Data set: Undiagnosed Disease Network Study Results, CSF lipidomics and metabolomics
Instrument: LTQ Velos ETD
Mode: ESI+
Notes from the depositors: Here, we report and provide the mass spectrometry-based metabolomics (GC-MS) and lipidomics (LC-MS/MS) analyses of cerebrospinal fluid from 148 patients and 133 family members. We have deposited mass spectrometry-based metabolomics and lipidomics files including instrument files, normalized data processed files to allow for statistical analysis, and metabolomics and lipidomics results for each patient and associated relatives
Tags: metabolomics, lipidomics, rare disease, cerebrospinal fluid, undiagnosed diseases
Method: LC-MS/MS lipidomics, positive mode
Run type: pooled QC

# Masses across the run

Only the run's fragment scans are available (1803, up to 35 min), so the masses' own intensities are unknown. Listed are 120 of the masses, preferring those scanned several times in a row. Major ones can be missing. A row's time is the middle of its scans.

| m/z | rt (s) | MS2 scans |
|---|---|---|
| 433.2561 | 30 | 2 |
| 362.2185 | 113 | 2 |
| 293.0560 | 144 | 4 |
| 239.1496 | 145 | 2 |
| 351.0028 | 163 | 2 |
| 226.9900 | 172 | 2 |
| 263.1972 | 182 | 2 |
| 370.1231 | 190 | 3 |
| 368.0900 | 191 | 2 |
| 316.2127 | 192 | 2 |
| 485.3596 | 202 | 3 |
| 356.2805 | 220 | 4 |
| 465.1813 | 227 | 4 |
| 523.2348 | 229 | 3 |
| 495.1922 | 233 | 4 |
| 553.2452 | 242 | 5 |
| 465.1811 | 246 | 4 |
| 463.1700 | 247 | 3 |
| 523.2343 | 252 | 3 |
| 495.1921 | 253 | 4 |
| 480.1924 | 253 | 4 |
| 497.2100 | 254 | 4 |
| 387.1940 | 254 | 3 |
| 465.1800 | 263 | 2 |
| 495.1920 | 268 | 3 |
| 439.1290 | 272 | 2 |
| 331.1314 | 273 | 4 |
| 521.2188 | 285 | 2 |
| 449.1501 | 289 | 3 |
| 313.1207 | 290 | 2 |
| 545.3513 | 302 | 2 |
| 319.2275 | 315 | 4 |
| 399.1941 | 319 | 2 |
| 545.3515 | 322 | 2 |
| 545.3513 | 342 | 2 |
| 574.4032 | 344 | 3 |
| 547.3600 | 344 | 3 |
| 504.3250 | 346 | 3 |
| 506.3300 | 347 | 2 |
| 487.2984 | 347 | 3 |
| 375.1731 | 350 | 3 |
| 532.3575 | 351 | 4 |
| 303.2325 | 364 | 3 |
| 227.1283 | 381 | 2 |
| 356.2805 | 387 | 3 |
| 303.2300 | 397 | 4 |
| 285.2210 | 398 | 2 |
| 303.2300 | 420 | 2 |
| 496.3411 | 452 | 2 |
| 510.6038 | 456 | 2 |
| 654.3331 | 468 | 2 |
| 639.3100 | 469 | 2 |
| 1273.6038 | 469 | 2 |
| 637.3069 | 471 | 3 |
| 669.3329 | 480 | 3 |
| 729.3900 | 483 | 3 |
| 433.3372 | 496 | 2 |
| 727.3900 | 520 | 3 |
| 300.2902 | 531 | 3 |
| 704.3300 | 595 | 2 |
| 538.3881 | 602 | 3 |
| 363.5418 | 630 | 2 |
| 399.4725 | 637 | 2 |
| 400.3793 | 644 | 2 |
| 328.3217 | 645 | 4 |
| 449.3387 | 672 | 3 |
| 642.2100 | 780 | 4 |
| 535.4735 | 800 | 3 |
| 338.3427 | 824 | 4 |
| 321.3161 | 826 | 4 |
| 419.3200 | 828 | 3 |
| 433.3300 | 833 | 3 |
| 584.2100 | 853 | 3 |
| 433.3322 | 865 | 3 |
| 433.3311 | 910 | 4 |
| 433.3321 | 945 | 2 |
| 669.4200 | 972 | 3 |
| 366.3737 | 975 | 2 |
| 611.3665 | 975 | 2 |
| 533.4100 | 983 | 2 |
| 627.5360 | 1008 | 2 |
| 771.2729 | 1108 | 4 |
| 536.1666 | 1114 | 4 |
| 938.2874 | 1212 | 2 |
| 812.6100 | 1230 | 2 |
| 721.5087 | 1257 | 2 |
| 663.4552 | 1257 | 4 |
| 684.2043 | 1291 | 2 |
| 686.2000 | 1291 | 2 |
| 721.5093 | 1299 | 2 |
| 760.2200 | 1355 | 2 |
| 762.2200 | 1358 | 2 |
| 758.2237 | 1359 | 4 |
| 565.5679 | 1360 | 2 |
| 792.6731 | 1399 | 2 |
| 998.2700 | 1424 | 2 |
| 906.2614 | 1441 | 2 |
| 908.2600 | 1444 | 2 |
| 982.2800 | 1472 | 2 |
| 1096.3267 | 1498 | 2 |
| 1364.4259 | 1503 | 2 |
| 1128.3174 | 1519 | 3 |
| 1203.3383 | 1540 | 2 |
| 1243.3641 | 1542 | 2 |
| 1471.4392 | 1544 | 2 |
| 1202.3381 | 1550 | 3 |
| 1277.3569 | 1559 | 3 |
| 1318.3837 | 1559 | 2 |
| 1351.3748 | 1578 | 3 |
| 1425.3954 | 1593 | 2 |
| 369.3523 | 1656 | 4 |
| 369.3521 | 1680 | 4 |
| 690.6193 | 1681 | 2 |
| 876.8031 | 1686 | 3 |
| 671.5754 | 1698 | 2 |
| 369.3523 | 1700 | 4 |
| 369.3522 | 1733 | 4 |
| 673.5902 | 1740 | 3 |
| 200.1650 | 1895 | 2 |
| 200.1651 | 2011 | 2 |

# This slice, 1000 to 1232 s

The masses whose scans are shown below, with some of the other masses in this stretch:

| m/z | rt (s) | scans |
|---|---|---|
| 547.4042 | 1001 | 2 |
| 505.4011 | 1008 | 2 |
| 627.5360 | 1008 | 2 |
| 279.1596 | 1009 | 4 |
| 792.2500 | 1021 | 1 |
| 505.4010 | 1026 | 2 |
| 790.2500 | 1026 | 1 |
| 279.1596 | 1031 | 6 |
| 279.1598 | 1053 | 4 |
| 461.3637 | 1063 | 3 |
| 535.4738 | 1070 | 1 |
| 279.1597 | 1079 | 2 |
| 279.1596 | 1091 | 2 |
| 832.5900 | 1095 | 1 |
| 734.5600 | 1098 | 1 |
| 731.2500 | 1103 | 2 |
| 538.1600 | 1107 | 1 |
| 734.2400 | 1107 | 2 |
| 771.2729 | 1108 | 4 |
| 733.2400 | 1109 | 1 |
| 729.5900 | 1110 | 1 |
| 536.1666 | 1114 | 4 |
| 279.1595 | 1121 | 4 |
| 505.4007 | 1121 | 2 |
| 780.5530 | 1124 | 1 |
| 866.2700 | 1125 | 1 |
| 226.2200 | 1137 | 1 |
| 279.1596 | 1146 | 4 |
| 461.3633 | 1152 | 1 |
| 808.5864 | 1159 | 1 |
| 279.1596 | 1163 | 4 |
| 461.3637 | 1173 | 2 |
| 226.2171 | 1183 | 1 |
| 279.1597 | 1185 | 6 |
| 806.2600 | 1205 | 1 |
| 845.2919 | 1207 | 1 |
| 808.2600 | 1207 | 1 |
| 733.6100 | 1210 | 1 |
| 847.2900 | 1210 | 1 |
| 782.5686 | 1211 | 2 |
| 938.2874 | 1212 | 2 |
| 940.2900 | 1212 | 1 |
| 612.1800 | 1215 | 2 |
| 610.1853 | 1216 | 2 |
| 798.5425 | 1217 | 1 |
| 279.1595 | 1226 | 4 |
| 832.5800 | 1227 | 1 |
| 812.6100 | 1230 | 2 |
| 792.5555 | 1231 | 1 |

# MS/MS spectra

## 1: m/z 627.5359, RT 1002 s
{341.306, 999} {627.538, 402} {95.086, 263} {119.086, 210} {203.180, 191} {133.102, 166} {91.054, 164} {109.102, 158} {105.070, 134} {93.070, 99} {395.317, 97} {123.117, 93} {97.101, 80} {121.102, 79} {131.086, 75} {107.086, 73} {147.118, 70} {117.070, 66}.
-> Tentative composition C41H71O4+.
Fragment ions: 91.054: C7H7+; 93.070: C7H9+; 95.086: C7H11+; 97.101: C7H13+; 105.070: C8H9+; 107.086: C8H11+; 109.102: C8H13+; 117.070: C9H9+; 119.086: C9H11+; 121.102: C9H13+; 123.117: C9H15+; 131.086: C10H11+; 133.102: C10H13+; 147.118: C11H15+; 203.180: C15H23+; 341.306: C21H41O3+; 395.317: C24H43O4+; 627.538: C41H71O4+ (precursor)

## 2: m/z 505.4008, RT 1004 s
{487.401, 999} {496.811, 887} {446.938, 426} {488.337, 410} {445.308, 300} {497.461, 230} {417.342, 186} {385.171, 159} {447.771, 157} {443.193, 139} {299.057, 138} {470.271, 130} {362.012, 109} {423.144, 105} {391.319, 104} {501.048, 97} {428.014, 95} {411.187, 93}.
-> Tentative composition C30H53N2O4+. A better scan would help confirm this.

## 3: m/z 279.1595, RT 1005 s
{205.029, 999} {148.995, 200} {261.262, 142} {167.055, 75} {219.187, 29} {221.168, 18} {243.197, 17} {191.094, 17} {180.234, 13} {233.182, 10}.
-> Composition C16H23O4+; not identified further. A better scan would help confirm this. Some main peaks are unassigned, so the spectrum may be mixed.

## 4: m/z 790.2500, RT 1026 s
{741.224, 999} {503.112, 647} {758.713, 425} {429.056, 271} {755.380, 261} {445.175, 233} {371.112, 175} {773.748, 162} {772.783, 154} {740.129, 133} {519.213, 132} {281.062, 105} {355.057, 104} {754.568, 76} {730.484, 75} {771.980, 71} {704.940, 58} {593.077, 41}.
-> Likely siloxane background ion. A better scan would help confirm this.

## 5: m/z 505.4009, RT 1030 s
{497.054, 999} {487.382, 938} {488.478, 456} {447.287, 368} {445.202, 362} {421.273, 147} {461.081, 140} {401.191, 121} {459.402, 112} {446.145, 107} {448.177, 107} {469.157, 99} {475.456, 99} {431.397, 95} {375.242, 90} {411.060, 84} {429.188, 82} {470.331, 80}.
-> Tentative composition C30H53N2O4+. A better scan would help confirm this.

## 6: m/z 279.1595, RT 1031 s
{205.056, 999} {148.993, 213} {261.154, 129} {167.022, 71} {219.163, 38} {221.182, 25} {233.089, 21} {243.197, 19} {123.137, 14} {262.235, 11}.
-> Composition C16H23O4+; not identified further. A better scan would help confirm this. Some main peaks are unassigned, so the spectrum may be mixed.

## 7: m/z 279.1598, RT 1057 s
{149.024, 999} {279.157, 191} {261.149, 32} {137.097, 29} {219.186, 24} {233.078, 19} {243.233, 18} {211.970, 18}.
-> Ion C16H23O4+, likely [M+H]+ of C16H22O4; structure open.
Fragment ions: 149.024: C8H5O3+ loss of C8H18O; 279.157: C16H23O4+ (precursor)
Ranked candidates for C16H22O4 [M+H]+: Dibutyl phthalate, CCCCOC(=O)c1ccccc1C(=O)OCCCC 0.20; Diisobutyl phthalate, CC(C)COC(=O)c1ccccc1C(=O)OCC(C)C 0.05; other 0.75

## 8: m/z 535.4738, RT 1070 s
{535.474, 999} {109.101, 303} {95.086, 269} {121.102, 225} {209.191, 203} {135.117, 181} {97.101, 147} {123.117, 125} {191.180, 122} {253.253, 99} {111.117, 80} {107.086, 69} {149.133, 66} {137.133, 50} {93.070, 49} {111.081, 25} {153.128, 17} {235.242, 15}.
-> Tentative composition C34H63O4+.
Fragment ions: 93.070: C7H9+; 95.086: C7H11+; 97.101: C7H13+; 107.086: C8H11+; 109.101: C8H13+; 111.081: C7H11O+; 111.117: C8H15+; 121.102: C9H13+; 123.117: C9H15+; 135.117: C10H15+; 137.133: C10H17+; 149.133: C11H17+; 153.128: C10H17O+; 191.180: C14H23+; 209.191: C14H25O+; 235.242: C17H31+; 253.253: C17H33O+; 535.474: C34H63O4+ (precursor)

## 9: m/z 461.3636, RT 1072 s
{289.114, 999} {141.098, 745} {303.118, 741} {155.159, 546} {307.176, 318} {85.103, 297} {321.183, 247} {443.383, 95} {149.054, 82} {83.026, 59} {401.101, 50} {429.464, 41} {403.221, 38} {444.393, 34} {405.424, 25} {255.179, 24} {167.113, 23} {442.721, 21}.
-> Composition C29H49O4+; not identified further. A better scan would help confirm this. Some main peaks are unassigned, so the spectrum may be mixed.

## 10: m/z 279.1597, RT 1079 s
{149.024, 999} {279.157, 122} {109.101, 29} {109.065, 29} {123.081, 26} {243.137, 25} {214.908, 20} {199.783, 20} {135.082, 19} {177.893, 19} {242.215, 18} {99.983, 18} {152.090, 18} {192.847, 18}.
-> Ion C16H23O4+, likely [M+H]+ of C16H22O4; structure open.
Fragment ions: 149.024: C8H5O3+ loss of C8H18O
Ranked candidates for C16H22O4 [M+H]+: Dibutyl phthalate, CCCCOC(=O)c1ccccc1C(=O)OCCCC 0.21; Diisobutyl phthalate, CC(C)COC(=O)c1ccccc1C(=O)OCC(C)C 0.05; Octyl hydrogen phthalate, CCCCCCCCOC(=O)c1ccccc1C(=O)O 0.04; other 0.70

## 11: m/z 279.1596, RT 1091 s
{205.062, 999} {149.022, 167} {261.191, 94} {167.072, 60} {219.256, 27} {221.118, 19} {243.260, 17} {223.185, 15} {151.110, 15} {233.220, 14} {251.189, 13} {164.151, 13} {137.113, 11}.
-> Composition C16H23O4+; not identified further. A better scan would help confirm this. Some main peaks are unassigned, so the spectrum may be mixed.

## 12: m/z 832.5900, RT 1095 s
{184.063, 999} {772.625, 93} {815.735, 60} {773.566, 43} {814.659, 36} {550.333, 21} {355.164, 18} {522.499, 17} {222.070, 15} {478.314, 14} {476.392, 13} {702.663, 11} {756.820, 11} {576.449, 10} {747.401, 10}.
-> Tentative composition C48H83NO8P+. A better scan would help confirm this.

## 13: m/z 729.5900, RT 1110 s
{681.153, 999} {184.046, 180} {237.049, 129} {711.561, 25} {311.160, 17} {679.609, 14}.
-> Tentative composition C41H82N2O6P+. A better scan would help confirm this. Some main peaks are unassigned, so the spectrum may be mixed.

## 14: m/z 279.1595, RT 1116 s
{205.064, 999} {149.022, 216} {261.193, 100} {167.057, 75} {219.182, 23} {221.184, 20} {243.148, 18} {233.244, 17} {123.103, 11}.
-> Tentative composition C16H23O4+. A better scan would help confirm this. Some main peaks are unassigned, so the spectrum may be mixed.

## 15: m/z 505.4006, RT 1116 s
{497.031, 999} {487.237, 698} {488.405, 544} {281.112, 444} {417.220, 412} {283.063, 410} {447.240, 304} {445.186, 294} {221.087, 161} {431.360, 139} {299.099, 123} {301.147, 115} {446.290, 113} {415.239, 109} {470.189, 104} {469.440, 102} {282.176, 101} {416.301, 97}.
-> Tentative composition C30H53N2O4+. A better scan would help confirm this.

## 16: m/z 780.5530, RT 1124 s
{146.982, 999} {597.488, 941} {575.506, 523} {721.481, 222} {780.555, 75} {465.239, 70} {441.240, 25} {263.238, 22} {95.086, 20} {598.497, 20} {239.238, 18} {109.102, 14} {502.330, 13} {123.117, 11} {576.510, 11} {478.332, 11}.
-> Ion C42H80NNaO8P+, likely [M+Na]+ of C42H80NO8P; structure open. Likely class: Glycerophospholipids.
Fragment ions: 146.982: C2H5NaO4P+; 465.239: C23H39NaO6P+; 721.481: C39H71NaO8P+ loss of C3H9N; 780.555: C42H80NNaO8P+ (precursor)

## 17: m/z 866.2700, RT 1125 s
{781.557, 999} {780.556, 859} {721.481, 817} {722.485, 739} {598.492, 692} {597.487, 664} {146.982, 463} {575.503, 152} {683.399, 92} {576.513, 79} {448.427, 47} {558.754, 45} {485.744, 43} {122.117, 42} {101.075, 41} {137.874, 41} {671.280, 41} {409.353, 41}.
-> Likely siloxane background ion. A better scan would help confirm this.

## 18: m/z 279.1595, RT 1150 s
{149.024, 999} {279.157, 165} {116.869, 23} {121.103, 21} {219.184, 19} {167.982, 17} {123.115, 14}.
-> Ion C16H23O4+, likely [M+H]+ of C16H22O4; structure open.
Fragment ions: 149.024: C8H5O3+ loss of C8H18O; 279.157: C16H23O4+ (precursor)

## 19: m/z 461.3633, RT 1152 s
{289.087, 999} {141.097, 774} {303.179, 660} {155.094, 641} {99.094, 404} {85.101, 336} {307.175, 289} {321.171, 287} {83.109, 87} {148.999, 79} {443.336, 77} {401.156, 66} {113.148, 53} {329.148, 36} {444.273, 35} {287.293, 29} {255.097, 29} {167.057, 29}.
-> Tentative composition C29H49O4+. A better scan would help confirm this. Some main peaks are unassigned, so the spectrum may be mixed.

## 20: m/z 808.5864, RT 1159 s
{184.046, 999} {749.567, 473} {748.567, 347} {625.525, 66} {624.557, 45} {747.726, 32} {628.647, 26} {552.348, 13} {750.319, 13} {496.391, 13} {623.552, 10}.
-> Tentative composition C46H83NO8P+. A better scan would help confirm this.

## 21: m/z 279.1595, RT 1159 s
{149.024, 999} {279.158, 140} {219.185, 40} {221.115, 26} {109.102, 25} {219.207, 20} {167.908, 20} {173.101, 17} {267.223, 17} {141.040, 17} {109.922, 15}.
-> Ion C16H23O4+, likely [M+H]+ of C16H22O4; structure open. Likely class: Benzene and substituted derivatives.
Fragment ions: 149.024: C8H5O3+ loss of C8H18O; 279.158: C16H23O4+ (precursor)

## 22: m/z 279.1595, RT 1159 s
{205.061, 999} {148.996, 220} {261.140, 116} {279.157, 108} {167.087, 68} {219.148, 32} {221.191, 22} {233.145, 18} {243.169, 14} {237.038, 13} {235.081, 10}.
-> Composition C16H23O4+; not identified further. A better scan would help confirm this. Some main peaks are unassigned, so the spectrum may be mixed.

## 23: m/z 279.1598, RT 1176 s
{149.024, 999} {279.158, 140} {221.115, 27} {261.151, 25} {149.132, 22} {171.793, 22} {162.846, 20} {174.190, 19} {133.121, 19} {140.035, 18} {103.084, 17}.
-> Ion C16H23O4+, likely [M+H]+ of C16H22O4; structure open.
Fragment ions: 149.024: C8H5O3+ loss of C8H18O; 279.158: C16H23O4+ (precursor)
Ranked candidates for C16H22O4 [M+H]+: Diisobutyl phthalate, CC(C)COC(=O)c1ccccc1C(=O)OCC(C)C 0.21; Octyl hydrogen phthalate, CCCCCCCCOC(=O)c1ccccc1C(=O)O 0.06; Dibutyl phthalate, CCCCOC(=O)c1ccccc1C(=O)OCCCC 0.06; other 0.67

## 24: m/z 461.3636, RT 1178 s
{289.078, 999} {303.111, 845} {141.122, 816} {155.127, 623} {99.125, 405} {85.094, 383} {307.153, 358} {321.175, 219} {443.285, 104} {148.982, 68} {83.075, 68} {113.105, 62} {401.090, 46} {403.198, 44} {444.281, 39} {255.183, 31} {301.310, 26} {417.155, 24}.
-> Tentative composition C29H49O4+. A better scan would help confirm this. Some main peaks are unassigned, so the spectrum may be mixed.

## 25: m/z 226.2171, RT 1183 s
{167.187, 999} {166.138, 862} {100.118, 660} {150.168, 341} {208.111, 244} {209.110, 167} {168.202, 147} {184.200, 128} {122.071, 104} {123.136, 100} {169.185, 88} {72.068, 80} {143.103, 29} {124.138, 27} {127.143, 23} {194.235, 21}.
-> Tentative composition C14H28NO+. A better scan would help confirm this.

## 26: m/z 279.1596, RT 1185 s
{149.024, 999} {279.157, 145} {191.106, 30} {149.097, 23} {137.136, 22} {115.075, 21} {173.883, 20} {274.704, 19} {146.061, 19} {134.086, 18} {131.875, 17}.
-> Ion C16H23O4+, likely [M+H]+ of C16H22O4; structure open.
Fragment ions: 149.024: C8H5O3+ loss of C8H18O; 279.157: C16H23O4+ (precursor)

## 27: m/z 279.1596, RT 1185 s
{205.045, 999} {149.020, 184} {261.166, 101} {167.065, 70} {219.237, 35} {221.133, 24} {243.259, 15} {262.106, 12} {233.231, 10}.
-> Composition C16H23O4+; not identified further. A better scan would help confirm this. Some main peaks are unassigned, so the spectrum may be mixed.

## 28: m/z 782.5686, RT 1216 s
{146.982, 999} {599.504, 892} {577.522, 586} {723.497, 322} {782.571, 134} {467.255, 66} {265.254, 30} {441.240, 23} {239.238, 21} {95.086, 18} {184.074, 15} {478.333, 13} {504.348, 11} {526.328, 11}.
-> [M+Na]+ of PC 34:1, C42H82NO8P.
Fragment ions: 146.982: C2H5NaO4P+; 467.255: C23H41NaO6P+; 723.497: C39H73NaO8P+ loss of C3H9N; 782.571: C42H82NNaO8P+ (precursor)

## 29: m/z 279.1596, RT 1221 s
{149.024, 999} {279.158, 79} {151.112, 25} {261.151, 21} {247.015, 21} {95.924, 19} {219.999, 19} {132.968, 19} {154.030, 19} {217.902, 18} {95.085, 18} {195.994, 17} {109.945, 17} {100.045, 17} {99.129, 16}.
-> Ion C16H23O4+, likely [M+H]+ of C16H22O4; structure open.
Fragment ions: 149.024: C8H5O3+ loss of C8H18O; 279.158: C16H23O4+ (precursor)
Ranked candidates for C16H22O4 [M+H]+: Dibutyl phthalate, CCCCOC(=O)c1ccccc1C(=O)OCCCC 0.21; Diisobutyl phthalate, CC(C)COC(=O)c1ccccc1C(=O)OCC(C)C 0.05; Octyl hydrogen phthalate, CCCCCCCCOC(=O)c1ccccc1C(=O)O 0.04; other 0.70

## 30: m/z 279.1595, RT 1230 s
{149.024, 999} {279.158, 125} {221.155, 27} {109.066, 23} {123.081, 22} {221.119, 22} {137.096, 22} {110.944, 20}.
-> Ion C16H23O4+, likely [M+H]+ of C16H22O4; structure open. Likely class: Benzene and substituted derivatives.
Fragment ions: 149.024: C8H5O3+ loss of C8H18O; 279.158: C16H23O4+ (precursor)

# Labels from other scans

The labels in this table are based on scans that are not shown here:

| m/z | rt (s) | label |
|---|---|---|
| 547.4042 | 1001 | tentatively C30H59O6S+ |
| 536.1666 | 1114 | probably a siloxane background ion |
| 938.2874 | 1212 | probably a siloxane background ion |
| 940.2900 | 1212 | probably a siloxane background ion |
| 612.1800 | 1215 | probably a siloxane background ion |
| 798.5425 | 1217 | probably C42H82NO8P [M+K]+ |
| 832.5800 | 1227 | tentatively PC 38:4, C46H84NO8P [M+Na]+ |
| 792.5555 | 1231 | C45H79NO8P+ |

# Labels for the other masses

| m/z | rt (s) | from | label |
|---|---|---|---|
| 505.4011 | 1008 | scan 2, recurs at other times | tentatively C30H53N2O4+ (perhaps background, or a peak's tail) |
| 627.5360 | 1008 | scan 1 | tentatively C41H71O4+ |
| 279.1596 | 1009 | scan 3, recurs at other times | probably C16H23O4+ (the spectrum may be mixed) (perhaps background, or a peak's tail) |
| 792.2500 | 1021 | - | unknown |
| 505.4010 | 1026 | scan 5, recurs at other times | tentatively C30H53N2O4+ (perhaps background, or a peak's tail) |
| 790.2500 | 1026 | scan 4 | probably a siloxane background ion |
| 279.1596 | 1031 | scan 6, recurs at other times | probably C16H23O4+ (the spectrum may be mixed) (perhaps background, or a peak's tail) |
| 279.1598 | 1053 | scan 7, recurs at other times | probably C16H22O4 [M+H]+ (perhaps background, or a peak's tail) |
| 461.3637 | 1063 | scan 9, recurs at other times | probably C29H49O4+ (the spectrum may be mixed) (perhaps background, or a peak's tail) |
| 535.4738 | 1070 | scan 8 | tentatively C34H63O4+ |
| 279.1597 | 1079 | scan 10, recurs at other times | probably C16H22O4 [M+H]+ (perhaps background, or a peak's tail) |
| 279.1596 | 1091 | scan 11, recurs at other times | probably C16H23O4+ (the spectrum may be mixed) (perhaps background, or a peak's tail) |
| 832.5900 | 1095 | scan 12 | tentatively C48H83NO8P+ |
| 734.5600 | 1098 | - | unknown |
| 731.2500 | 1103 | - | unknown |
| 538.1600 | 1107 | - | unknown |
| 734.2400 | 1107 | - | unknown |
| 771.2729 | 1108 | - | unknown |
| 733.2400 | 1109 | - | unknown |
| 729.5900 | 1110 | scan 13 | tentatively C41H82N2O6P+ (the spectrum may be mixed) |
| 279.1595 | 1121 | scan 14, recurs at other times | tentatively C16H23O4+ (the spectrum may be mixed) (perhaps background, or a peak's tail) |
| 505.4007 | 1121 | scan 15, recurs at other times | tentatively C30H53N2O4+ (perhaps background, or a peak's tail) |
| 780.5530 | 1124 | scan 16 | probably C42H80NO8P [M+Na]+ |
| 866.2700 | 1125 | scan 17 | probably a siloxane background ion |
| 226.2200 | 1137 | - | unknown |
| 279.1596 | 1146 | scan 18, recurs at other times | probably C16H22O4 [M+H]+ (perhaps background, or a peak's tail) |
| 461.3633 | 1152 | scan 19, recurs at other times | tentatively C29H49O4+ (the spectrum may be mixed) (perhaps background, or a peak's tail) |
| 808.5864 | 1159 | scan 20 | tentatively C46H83NO8P+ |
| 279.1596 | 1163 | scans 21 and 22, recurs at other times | probably C16H22O4 [M+H]+ (perhaps background, or a peak's tail) |
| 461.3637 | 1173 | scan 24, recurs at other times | tentatively C29H49O4+ (the spectrum may be mixed) (perhaps background, or a peak's tail) |
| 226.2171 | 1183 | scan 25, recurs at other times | tentatively C14H28NO+ (perhaps background, or a peak's tail) |
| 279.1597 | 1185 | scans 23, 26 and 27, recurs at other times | probably C16H22O4 [M+H]+ (perhaps background, or a peak's tail) |
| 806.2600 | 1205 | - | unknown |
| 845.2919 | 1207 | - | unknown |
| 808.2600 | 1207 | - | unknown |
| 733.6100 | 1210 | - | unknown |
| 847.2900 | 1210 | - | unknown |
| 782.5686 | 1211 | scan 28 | PC 34:1, C42H82NO8P [M+Na]+ |
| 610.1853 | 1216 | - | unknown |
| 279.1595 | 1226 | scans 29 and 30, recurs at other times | probably C16H22O4 [M+H]+ (perhaps background, or a peak's tail) |
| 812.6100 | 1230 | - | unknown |